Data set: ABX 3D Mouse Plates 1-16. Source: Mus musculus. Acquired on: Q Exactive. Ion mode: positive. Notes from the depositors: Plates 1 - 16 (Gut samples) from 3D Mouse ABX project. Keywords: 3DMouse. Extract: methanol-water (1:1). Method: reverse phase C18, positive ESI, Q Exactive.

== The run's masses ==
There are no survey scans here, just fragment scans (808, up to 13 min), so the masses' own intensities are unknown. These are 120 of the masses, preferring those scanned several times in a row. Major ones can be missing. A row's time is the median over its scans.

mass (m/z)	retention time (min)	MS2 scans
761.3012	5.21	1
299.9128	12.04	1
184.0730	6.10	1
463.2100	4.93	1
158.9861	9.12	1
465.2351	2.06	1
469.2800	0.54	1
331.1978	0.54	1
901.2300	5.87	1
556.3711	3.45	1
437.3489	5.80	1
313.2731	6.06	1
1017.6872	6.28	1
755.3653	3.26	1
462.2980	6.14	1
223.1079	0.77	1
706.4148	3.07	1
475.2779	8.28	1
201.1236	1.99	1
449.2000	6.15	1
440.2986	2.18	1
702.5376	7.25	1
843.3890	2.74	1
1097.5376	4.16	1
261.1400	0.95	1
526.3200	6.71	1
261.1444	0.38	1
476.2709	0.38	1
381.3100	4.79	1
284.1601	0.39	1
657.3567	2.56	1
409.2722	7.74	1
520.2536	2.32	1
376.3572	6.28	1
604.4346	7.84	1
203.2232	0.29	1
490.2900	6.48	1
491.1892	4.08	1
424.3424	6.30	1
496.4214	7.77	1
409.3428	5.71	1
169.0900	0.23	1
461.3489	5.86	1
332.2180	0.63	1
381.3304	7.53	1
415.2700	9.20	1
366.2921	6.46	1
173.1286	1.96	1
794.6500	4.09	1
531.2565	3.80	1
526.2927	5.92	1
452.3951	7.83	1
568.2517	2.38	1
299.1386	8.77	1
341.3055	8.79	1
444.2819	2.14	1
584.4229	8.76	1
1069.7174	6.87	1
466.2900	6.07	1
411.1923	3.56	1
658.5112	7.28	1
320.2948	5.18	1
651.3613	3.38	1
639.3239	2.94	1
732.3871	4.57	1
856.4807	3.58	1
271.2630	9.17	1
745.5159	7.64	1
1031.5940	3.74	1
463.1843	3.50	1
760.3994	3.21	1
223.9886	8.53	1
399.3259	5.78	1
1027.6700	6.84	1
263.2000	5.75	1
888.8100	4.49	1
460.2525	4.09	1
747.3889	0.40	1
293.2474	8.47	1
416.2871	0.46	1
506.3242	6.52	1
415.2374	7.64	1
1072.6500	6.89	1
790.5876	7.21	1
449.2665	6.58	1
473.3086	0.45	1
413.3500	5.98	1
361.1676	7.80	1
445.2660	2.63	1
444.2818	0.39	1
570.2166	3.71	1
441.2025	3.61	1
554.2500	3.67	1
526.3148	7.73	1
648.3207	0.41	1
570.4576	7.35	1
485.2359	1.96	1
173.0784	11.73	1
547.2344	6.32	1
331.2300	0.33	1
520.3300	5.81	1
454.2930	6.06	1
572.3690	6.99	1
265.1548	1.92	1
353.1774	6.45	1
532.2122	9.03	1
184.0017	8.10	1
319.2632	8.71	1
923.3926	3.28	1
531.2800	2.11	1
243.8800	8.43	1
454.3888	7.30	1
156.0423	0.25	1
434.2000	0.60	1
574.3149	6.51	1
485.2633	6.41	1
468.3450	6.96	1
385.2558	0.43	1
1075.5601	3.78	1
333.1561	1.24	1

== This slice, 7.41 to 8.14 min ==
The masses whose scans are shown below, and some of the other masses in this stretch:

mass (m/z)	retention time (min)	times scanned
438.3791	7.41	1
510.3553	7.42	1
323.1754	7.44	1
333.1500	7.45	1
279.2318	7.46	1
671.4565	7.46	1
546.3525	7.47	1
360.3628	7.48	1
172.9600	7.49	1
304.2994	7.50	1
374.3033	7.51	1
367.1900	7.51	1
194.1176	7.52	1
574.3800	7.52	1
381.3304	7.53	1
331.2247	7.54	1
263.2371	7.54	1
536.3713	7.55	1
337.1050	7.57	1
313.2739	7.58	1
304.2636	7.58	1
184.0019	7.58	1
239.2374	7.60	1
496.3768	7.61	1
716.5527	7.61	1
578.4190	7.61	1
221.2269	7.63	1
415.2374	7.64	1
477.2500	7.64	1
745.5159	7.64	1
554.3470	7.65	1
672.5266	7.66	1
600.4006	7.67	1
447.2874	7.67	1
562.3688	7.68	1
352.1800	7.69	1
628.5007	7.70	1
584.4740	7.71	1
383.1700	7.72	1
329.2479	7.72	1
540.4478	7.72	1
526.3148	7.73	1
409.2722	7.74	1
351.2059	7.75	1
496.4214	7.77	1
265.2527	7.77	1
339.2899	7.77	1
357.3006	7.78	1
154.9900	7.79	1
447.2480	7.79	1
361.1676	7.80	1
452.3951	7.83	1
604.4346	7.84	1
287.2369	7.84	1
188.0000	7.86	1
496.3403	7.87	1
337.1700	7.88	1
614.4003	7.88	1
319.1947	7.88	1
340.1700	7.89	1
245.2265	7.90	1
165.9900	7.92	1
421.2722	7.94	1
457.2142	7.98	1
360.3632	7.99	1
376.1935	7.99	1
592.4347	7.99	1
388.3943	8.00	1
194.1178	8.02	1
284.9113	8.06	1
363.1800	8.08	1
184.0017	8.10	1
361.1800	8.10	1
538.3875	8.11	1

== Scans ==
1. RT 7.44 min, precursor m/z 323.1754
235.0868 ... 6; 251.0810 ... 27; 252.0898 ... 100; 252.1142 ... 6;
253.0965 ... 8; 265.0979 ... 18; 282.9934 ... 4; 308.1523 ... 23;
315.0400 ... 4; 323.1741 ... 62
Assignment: [M+H]+ of C20H22N2O2; a weak lead is 1-(methylamino)-4-(pentylamino)anthracene-9,10-dione, CCCCCNc1ccc(NC)c2c1C(=O)c1ccccc1C2=O or something close to it. Class: Anthracenes.
Peaks: 323.1741: C20H23N2O2+ (precursor) | 308.1523: C19H20N2O2+• | 265.0979: C16H13N2O2+ loss of C4H10 | 253.0965: C15H13N2O2+ loss of C5H10 | 252.0898: C15H12N2O2+• | 251.0810: C15H11N2O2+ loss of C5H12 | 235.0868: C15H11N2O+ loss of C5H12O
Ranked candidates for C20H22N2O2 [M+H]+: 1-(methylamino)-4-(pentylamino)anthracene-9,10-dione, CCCCCNc1ccc(NC)c2c1C(=O)c1ccccc1C2=O 0.13 | something else 0.87

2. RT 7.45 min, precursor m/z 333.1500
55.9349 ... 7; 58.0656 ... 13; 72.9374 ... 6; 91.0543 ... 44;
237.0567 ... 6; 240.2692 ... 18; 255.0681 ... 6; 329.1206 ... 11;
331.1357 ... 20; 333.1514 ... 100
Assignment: Reads as iron adduct ion (FeC16H27N3O+).

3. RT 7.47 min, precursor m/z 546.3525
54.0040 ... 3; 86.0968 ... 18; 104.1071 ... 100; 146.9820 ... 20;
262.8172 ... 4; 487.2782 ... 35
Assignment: Tentatively the lipid LPC 18:0 (C26H54NO7P, [M+Na]+).
Peaks: 487.2782: C23H45NaO7P+ loss of C3H9N | 146.9820: C2H5NaO4P+ | 104.1071: C5H14NO+ | 86.0968: C5H12N+

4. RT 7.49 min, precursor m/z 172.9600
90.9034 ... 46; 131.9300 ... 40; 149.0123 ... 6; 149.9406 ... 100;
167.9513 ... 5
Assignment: Reads as inorganic or metal-containing ion.

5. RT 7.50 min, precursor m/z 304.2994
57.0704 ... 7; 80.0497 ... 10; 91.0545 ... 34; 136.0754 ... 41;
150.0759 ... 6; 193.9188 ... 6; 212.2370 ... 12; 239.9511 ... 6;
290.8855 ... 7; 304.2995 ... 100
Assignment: Tentative composition C21H38N+.

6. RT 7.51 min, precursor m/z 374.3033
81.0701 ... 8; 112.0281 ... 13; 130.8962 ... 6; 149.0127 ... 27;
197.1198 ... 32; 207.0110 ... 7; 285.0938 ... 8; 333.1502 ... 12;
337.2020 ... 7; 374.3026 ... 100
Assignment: Composition C22H41NNaO2+; not identified further. Another ion of the same compound would help confirm this.

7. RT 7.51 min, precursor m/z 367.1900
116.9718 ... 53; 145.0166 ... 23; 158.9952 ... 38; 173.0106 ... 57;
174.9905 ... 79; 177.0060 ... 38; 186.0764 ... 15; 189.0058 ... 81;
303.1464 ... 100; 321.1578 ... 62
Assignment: Formula: undetermined. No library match.

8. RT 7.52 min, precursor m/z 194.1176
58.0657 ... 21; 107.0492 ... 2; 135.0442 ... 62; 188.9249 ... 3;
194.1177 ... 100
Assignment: [M]+ of C11H16NO2; best candidate, uncertain: (4-carboxyphenyl)methyl-trimethylazanium, C[N+](C)(C)Cc1ccc(C(=O)O)cc1.
Peaks: 194.1177: C11H16NO2+ (precursor) | 135.0442: C8H7O2+ loss of C3H9N | 58.0657: C3H8N+ loss of C8H8O2
Ranked candidates for C11H16NO2 [M]+: (4-carboxyphenyl)methyl-trimethylazanium, C[N+](C)(C)Cc1ccc(C(=O)O)cc1 0.58 | (3-carboxyphenyl)methyl-trimethylazanium, C[N+](C)(C)Cc1cccc(C(=O)O)c1 0.06 | something else 0.36

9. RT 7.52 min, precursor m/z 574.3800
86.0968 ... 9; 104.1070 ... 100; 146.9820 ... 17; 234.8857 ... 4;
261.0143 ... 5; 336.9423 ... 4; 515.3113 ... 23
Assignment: By mass alone: 104.1070 C5H14NO+, 86.0968 C5H12N+. Often a marker: 104.1070 (choline); isomers are possible. Formula: undetermined. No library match.

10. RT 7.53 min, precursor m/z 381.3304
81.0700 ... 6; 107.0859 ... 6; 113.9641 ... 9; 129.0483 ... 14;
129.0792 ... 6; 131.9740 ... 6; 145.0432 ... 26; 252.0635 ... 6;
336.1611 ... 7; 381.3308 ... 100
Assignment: By mass alone: 107.0859 C8H11+, 81.0700 C6H9+. Formula: undetermined. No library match.

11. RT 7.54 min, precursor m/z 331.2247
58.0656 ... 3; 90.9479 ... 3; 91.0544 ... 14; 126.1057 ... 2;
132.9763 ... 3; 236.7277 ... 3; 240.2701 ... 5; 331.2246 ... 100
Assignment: Composition C19H32NaO3+; not identified further. Another ion of the same compound would help confirm this.

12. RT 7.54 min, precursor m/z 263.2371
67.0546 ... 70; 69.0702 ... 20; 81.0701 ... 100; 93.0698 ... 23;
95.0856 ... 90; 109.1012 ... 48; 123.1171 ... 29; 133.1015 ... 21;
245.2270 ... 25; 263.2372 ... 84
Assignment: Composition C18H31O+; not identified further. Class: Fatty Acyls.
Peaks: 263.2372: C18H31O+ (precursor) | 245.2270: C18H29+ loss of H2O | 133.1015: C10H13+ loss of C8H18O | 123.1171: C9H15+ loss of C9H16O | 109.1012: C8H13+ loss of C10H18O | 95.0856: C7H11+ loss of C11H20O | 93.0698: C7H9+ loss of C11H22O | 81.0701: C6H9+ loss of C12H22O | 69.0702: C5H9+ loss of C13H22O | 67.0546: C5H7+ loss of C13H24O

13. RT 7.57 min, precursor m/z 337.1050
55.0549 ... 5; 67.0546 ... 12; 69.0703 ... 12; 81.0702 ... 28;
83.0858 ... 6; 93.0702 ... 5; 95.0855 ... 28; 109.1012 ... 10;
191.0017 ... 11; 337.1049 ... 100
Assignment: C18H18NaO5+; most likely C18H18O5 as [M+Na]+. No structure assigned.
Peaks: 337.1049: C18H18NaO5+ (precursor) | 109.1012: C8H13+ | 95.0855: C7H11+ | 93.0702: C7H9+ | 83.0858: C6H11+ | 81.0702: C6H9+ | 69.0703: C5H9+ | 67.0546: C5H7+ | 55.0549: C4H7+

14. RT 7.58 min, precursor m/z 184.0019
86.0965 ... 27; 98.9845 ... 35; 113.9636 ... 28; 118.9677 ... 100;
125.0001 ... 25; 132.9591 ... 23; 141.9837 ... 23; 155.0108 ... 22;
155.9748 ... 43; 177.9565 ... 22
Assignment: Reads as inorganic or metal-containing ion.

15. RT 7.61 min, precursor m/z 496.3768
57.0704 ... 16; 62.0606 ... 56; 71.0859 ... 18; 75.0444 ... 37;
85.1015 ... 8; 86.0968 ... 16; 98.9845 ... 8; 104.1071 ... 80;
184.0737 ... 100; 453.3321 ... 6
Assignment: Tentatively the lipid LPC O-17:0 (C25H54NO6P, [M+H]+).
Peaks: 184.0737: C5H15NO4P+ | 104.1071: C5H14NO+ | 98.9845: H4O4P+ | 86.0968: C5H12N+ | 85.1015: C6H13+ | 75.0444: C3H7O2+ | 71.0859: C5H11+ | 62.0606: C2H8NO+ | 57.0704: C4H9+

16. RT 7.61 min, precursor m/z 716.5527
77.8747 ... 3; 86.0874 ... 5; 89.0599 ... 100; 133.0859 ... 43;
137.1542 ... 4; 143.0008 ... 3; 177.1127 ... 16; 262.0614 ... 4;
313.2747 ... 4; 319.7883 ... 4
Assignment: C36H78NO12+; most likely C36H74O12 as [M+NH4]+. No structure assigned. Class: Organooxygen compounds.
Peaks: 177.1127: C8H17O4+ | 133.0859: C6H13O3+ | 89.0599: C4H9O2+
Ranked candidates for C36H74O12 [M+NH4]+: CCCCCCCCCCCCCCOCCOCCOCCOCCOCCOCCOCCOCCOCCOCCOCCO 0.46 | something else 0.54

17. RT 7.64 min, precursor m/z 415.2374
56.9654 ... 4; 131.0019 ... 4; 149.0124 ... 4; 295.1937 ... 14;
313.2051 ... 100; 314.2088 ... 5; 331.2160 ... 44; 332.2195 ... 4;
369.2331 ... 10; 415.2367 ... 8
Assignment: Tentative formulas, best first: C19H35N4O4S+, score 0.49. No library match.

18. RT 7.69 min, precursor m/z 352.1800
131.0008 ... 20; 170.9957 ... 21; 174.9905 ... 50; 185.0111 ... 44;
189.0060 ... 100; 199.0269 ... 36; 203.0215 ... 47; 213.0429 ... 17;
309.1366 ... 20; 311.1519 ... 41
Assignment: Reads as metal adduct ion.

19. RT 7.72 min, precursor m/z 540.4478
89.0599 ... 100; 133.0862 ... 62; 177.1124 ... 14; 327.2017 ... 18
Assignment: [M+NH4]+ of C28H58O8; a weak lead is CCCCCCCCCCCCCCOCCOCCOCCOCCOCCOCCOCCO or something close to it. Class: Organooxygen compounds.
Peaks: 327.2017: C14H31O8+

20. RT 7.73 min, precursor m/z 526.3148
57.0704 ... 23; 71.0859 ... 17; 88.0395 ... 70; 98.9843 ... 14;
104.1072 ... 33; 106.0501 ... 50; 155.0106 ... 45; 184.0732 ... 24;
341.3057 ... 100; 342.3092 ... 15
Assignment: Tentatively the lipid LPS 18:0 (C24H48NO9P, [M+H]+).
Peaks: 341.3057: C21H41O3+ loss of C3H8NO6P | 184.0732: C5H15NO4P+ | 155.0106: C3H8O5P+ | 106.0501: C3H8NO3+ | 104.1072: C5H14NO+ | 98.9843: H4O4P+ | 88.0395: C3H6NO2+ | 71.0859: C5H11+ | 57.0704: C4H9+

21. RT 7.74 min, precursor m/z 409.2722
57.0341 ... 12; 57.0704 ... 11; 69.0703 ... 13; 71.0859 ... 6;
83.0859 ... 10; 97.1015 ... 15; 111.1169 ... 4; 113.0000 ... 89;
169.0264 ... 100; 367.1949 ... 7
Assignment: C20H42O6P+; most likely C20H41O6P as [M+H]+. No structure assigned.
Peaks: 169.0264: C4H10O5P+ | 113.0000: CH6O4P+ | 97.1015: C7H13+ | 83.0859: C6H11+ | 71.0859: C5H11+ | 69.0703: C5H9+ | 57.0704: C4H9+ | 57.0341: C3H5O+
Ranked candidates for C20H41O6P [M+H]+: CCCCCCCCCCCCCCCC1OCC(COP(=O)(O)OC)O1 (in silico) 0.19 | something else 0.81

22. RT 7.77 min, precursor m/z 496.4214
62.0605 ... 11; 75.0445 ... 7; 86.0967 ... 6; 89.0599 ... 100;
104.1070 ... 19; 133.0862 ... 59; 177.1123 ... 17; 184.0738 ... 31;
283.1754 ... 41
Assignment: By mass alone: 133.0862 C6H13O3+, 104.1070 C5H14NO+, 89.0599 C4H9O2+, 86.0967 C5H12N+, 75.0445 C3H7O2+, 62.0605 C2H8NO+. Often a marker: 133.0862 (polyethylene glycol unit), 104.1070 (choline), 89.0599 (polyethylene glycol unit); isomers are possible. Formula: undetermined. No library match.

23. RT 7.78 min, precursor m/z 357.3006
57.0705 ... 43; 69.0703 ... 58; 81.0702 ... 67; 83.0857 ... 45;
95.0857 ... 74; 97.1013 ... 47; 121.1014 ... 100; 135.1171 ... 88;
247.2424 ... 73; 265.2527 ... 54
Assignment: Tentatively the lipid MG 18:1 (C21H40O4, [M+H]+).
Peaks: 265.2527: C18H33O+ loss of C3H8O3 | 247.2424: C18H31+ | 135.1171: C10H15+ | 121.1014: C9H13+ | 97.1013: C7H13+ | 95.0857: C7H11+ | 83.0857: C6H11+ | 81.0702: C6H9+ | 69.0703: C5H9+ | 57.0705: C4H9+

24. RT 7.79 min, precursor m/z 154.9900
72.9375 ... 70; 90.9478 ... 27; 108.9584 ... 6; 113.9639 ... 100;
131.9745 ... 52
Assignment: Reads as inorganic or metal-containing ion.

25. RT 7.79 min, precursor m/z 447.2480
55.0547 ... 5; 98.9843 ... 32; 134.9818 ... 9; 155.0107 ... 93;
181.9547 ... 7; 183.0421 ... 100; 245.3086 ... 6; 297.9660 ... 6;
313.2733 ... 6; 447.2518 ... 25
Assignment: [M+Na]+ of C20H41O7P; a weak lead is CCCCCCCCCCCCCCCC(=O)OCC(O)COP(=O)(O)OC or something close to it. Class: Glycerophospholipids. This scan alone may not settle the call.
Peaks: 447.2518: C20H41NaO7P+ (precursor) | 313.2733: C19H37O3+ loss of CH4NaO4P | 134.9818: CH5NaO4P+ | 55.0547: C4H7+

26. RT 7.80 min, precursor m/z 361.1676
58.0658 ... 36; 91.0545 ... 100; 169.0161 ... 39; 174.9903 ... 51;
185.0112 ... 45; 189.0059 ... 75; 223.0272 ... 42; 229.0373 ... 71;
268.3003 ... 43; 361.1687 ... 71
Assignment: Reads as metal adduct ion.

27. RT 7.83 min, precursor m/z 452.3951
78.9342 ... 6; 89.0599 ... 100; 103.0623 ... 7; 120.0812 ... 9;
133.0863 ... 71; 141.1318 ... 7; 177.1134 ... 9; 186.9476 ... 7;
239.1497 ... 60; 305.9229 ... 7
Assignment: Likely CCCCCCCCCCCCCCOCCOCCOCCOCCOCCO or a close isomer (C24H50O6, [M+NH4]+). Class: Organooxygen compounds.
Peaks: 239.1497: C10H23O6+

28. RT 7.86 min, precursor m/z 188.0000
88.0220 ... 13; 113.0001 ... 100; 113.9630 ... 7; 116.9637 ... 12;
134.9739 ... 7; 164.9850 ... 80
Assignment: Reads as inorganic or metal-containing ion.

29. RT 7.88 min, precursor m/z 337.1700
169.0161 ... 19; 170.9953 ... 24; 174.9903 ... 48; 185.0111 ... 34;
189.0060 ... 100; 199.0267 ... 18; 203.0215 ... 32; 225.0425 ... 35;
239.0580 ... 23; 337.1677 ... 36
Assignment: Reads as nickel adduct ion (NiC15H35O2S+).

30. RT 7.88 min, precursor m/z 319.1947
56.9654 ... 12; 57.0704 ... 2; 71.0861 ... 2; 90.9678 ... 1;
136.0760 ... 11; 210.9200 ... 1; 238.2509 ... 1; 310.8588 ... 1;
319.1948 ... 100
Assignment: By mass alone: 71.0861 C5H11+, 57.0704 C4H9+. Formula: undetermined. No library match.

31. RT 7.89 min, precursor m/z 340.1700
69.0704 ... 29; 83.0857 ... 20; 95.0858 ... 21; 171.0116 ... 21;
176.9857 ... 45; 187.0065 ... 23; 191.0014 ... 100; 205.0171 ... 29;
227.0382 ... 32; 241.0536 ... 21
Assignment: By mass alone: 95.0858 C7H11+, 83.0857 C6H11+, 69.0704 C5H9+. Formula: undetermined. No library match.

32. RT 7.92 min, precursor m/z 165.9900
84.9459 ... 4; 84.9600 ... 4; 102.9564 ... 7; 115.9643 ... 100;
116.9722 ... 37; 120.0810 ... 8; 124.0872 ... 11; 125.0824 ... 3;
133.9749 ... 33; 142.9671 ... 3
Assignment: Reads as inorganic or metal-containing ion.

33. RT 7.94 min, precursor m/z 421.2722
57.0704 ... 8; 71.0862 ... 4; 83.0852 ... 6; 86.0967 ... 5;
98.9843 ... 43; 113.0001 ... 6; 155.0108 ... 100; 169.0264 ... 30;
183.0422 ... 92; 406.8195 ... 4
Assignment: Tentative composition C21H42O6P+.
Peaks: 183.0422: C5H12O5P+ | 169.0264: C4H10O5P+ | 155.0108: C3H8O5P+ | 113.0001: CH6O4P+ | 98.9843: H4O4P+ | 83.0852: C6H11+ | 71.0862: C5H11+ | 57.0704: C4H9+

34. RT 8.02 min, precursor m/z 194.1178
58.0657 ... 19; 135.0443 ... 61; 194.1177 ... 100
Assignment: [M]+ of C11H16NO2; best candidate, uncertain: (4-carboxyphenyl)methyl-trimethylazanium, C[N+](C)(C)Cc1ccc(C(=O)O)cc1.
Peaks: 194.1177: C11H16NO2+ (precursor) | 135.0443: C8H7O2+ loss of C3H9N | 58.0657: C3H8N+ loss of C8H8O2
Ranked candidates for C11H16NO2 [M]+: (4-carboxyphenyl)methyl-trimethylazanium, C[N+](C)(C)Cc1ccc(C(=O)O)cc1 0.58 | (3-carboxyphenyl)methyl-trimethylazanium, C[N+](C)(C)Cc1cccc(C(=O)O)c1 0.06 | something else 0.36

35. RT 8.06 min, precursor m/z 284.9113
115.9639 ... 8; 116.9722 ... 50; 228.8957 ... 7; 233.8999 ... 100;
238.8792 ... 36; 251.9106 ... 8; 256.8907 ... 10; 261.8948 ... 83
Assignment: Reads as inorganic or metal-containing ion.

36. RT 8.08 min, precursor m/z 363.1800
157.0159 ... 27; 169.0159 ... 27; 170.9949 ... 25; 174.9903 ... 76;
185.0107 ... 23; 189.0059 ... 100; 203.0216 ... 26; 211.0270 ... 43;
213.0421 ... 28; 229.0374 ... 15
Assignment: Reads as metal adduct ion.

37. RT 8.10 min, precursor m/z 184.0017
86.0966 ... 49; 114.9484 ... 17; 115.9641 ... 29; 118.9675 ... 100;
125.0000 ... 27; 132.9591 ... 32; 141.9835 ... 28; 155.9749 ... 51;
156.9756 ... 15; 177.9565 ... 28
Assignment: Reads as inorganic or metal-containing ion.

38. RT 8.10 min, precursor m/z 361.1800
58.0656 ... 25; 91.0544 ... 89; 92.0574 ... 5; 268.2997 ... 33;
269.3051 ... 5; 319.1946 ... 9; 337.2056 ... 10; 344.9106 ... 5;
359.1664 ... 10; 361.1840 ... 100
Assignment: Reads as iron adduct ion (FeC18H31N3O+). This scan alone may not settle the call.

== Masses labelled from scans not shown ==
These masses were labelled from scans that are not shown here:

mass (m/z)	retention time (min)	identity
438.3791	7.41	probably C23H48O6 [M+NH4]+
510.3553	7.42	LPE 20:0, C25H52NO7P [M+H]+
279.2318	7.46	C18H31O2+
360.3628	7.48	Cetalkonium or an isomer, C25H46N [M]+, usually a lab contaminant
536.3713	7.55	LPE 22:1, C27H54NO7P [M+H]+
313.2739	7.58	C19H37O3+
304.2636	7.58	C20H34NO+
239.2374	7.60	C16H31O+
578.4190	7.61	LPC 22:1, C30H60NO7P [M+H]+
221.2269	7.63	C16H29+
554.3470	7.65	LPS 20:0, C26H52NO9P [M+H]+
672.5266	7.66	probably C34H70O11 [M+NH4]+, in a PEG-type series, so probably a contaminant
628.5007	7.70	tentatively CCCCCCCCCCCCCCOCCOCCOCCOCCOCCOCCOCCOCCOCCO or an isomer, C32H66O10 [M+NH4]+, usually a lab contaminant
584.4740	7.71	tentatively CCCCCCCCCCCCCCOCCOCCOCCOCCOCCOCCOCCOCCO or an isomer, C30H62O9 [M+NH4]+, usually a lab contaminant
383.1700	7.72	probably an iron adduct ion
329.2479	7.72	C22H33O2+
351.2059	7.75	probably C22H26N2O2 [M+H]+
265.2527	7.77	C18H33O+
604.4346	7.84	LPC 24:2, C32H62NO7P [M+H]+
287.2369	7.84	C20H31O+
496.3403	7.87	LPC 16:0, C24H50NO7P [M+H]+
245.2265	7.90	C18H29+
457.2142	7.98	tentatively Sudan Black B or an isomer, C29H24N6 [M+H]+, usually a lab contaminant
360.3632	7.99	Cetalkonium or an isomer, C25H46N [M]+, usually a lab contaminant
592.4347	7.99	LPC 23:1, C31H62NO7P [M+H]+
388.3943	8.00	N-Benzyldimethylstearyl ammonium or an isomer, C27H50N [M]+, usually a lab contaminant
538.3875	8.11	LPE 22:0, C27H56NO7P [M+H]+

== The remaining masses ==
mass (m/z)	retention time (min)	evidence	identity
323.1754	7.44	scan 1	tentatively 1-(methylamino)-4-(pentylamino)anthracene-9,10-dione or an isomer, C20H22N2O2 [M+H]+
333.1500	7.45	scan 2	probably an iron adduct ion
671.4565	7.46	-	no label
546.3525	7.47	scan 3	tentatively LPC 18:0, C26H54NO7P [M+Na]+
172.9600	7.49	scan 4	probably an inorganic or metal-containing ion
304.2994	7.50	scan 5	tentatively C21H38N+
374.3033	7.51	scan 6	probably C22H41NNaO2+
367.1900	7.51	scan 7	no label
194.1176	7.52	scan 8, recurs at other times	tentatively (4-carboxyphenyl)methyl-trimethylazanium, C11H16NO2 [M]+, usually a lab contaminant (perhaps background, or a peak's tail)
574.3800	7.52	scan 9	no label
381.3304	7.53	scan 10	no label
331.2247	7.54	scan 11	probably C19H32NaO3+
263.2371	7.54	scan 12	C18H31O+
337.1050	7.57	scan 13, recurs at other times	probably C18H18O5 [M+Na]+ (perhaps background, or a peak's tail)
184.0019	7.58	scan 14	probably an inorganic or metal-containing ion
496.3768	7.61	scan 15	tentatively LPC O-17:0, C25H54NO6P [M+H]+
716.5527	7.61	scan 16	probably C36H74O12 [M+NH4]+, in a PEG-type series, so probably a contaminant
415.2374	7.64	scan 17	no label
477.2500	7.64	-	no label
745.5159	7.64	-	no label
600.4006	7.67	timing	probably [M+Na]+ of the molecule that gives 578.4190 (LPC 22:1)
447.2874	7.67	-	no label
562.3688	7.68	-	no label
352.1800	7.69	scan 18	probably a metal adduct ion
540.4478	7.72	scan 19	tentatively CCCCCCCCCCCCCCOCCOCCOCCOCCOCCOCCOCCO or an isomer, C28H58O8 [M+NH4]+, usually a lab contaminant
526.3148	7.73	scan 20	tentatively LPS 18:0, C24H48NO9P [M+H]+
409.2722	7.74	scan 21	probably C20H41O6P [M+H]+
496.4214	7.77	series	probably an ethoxylated polymer, in a series 44.026 Da apart in neutral mass
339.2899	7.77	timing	probably [M+H-H2O]+ of the molecule that gives 357.3006 (tentatively MG 18:1)
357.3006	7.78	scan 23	tentatively MG 18:1, C21H40O4 [M+H]+
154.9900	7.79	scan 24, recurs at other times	probably an inorganic or metal-containing ion (perhaps background, or a peak's tail)
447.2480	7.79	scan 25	tentatively CCCCCCCCCCCCCCCC(=O)OCC(O)COP(=O)(O)OC or an isomer, C20H41O7P [M+Na]+
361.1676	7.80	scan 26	probably a metal adduct ion
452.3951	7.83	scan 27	likely CCCCCCCCCCCCCCOCCOCCOCCOCCOCCO or an isomer, C24H50O6 [M+NH4]+, usually a lab contaminant
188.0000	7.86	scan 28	probably an inorganic or metal-containing ion
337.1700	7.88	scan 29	probably a nickel adduct ion
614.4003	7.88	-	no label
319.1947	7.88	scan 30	no label
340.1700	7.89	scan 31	no label
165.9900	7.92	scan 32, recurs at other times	probably an inorganic or metal-containing ion (perhaps background, or a peak's tail)
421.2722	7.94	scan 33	tentatively C21H42O6P+
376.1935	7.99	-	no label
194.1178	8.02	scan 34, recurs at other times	tentatively (4-carboxyphenyl)methyl-trimethylazanium, C11H16NO2 [M]+, usually a lab contaminant (perhaps background, or a peak's tail)
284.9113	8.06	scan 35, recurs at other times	probably an inorganic or metal-containing ion (perhaps background, or a peak's tail)
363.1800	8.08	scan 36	probably a metal adduct ion
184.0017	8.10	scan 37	probably an inorganic or metal-containing ion
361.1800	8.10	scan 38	probably an iron adduct ion

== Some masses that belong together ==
- At 7.61 min, 2 masses probably come from one molecule, LPC 22:1 (C30H60NO7P): 578.4190 [M+H]+ and 600.4006 [M+Na]+.
- At 7.78 min, 2 masses probably come from one molecule, tentatively MG 18:1 (C21H40O4): 357.3006 [M+H]+ and 339.2899 [M+H-H2O]+.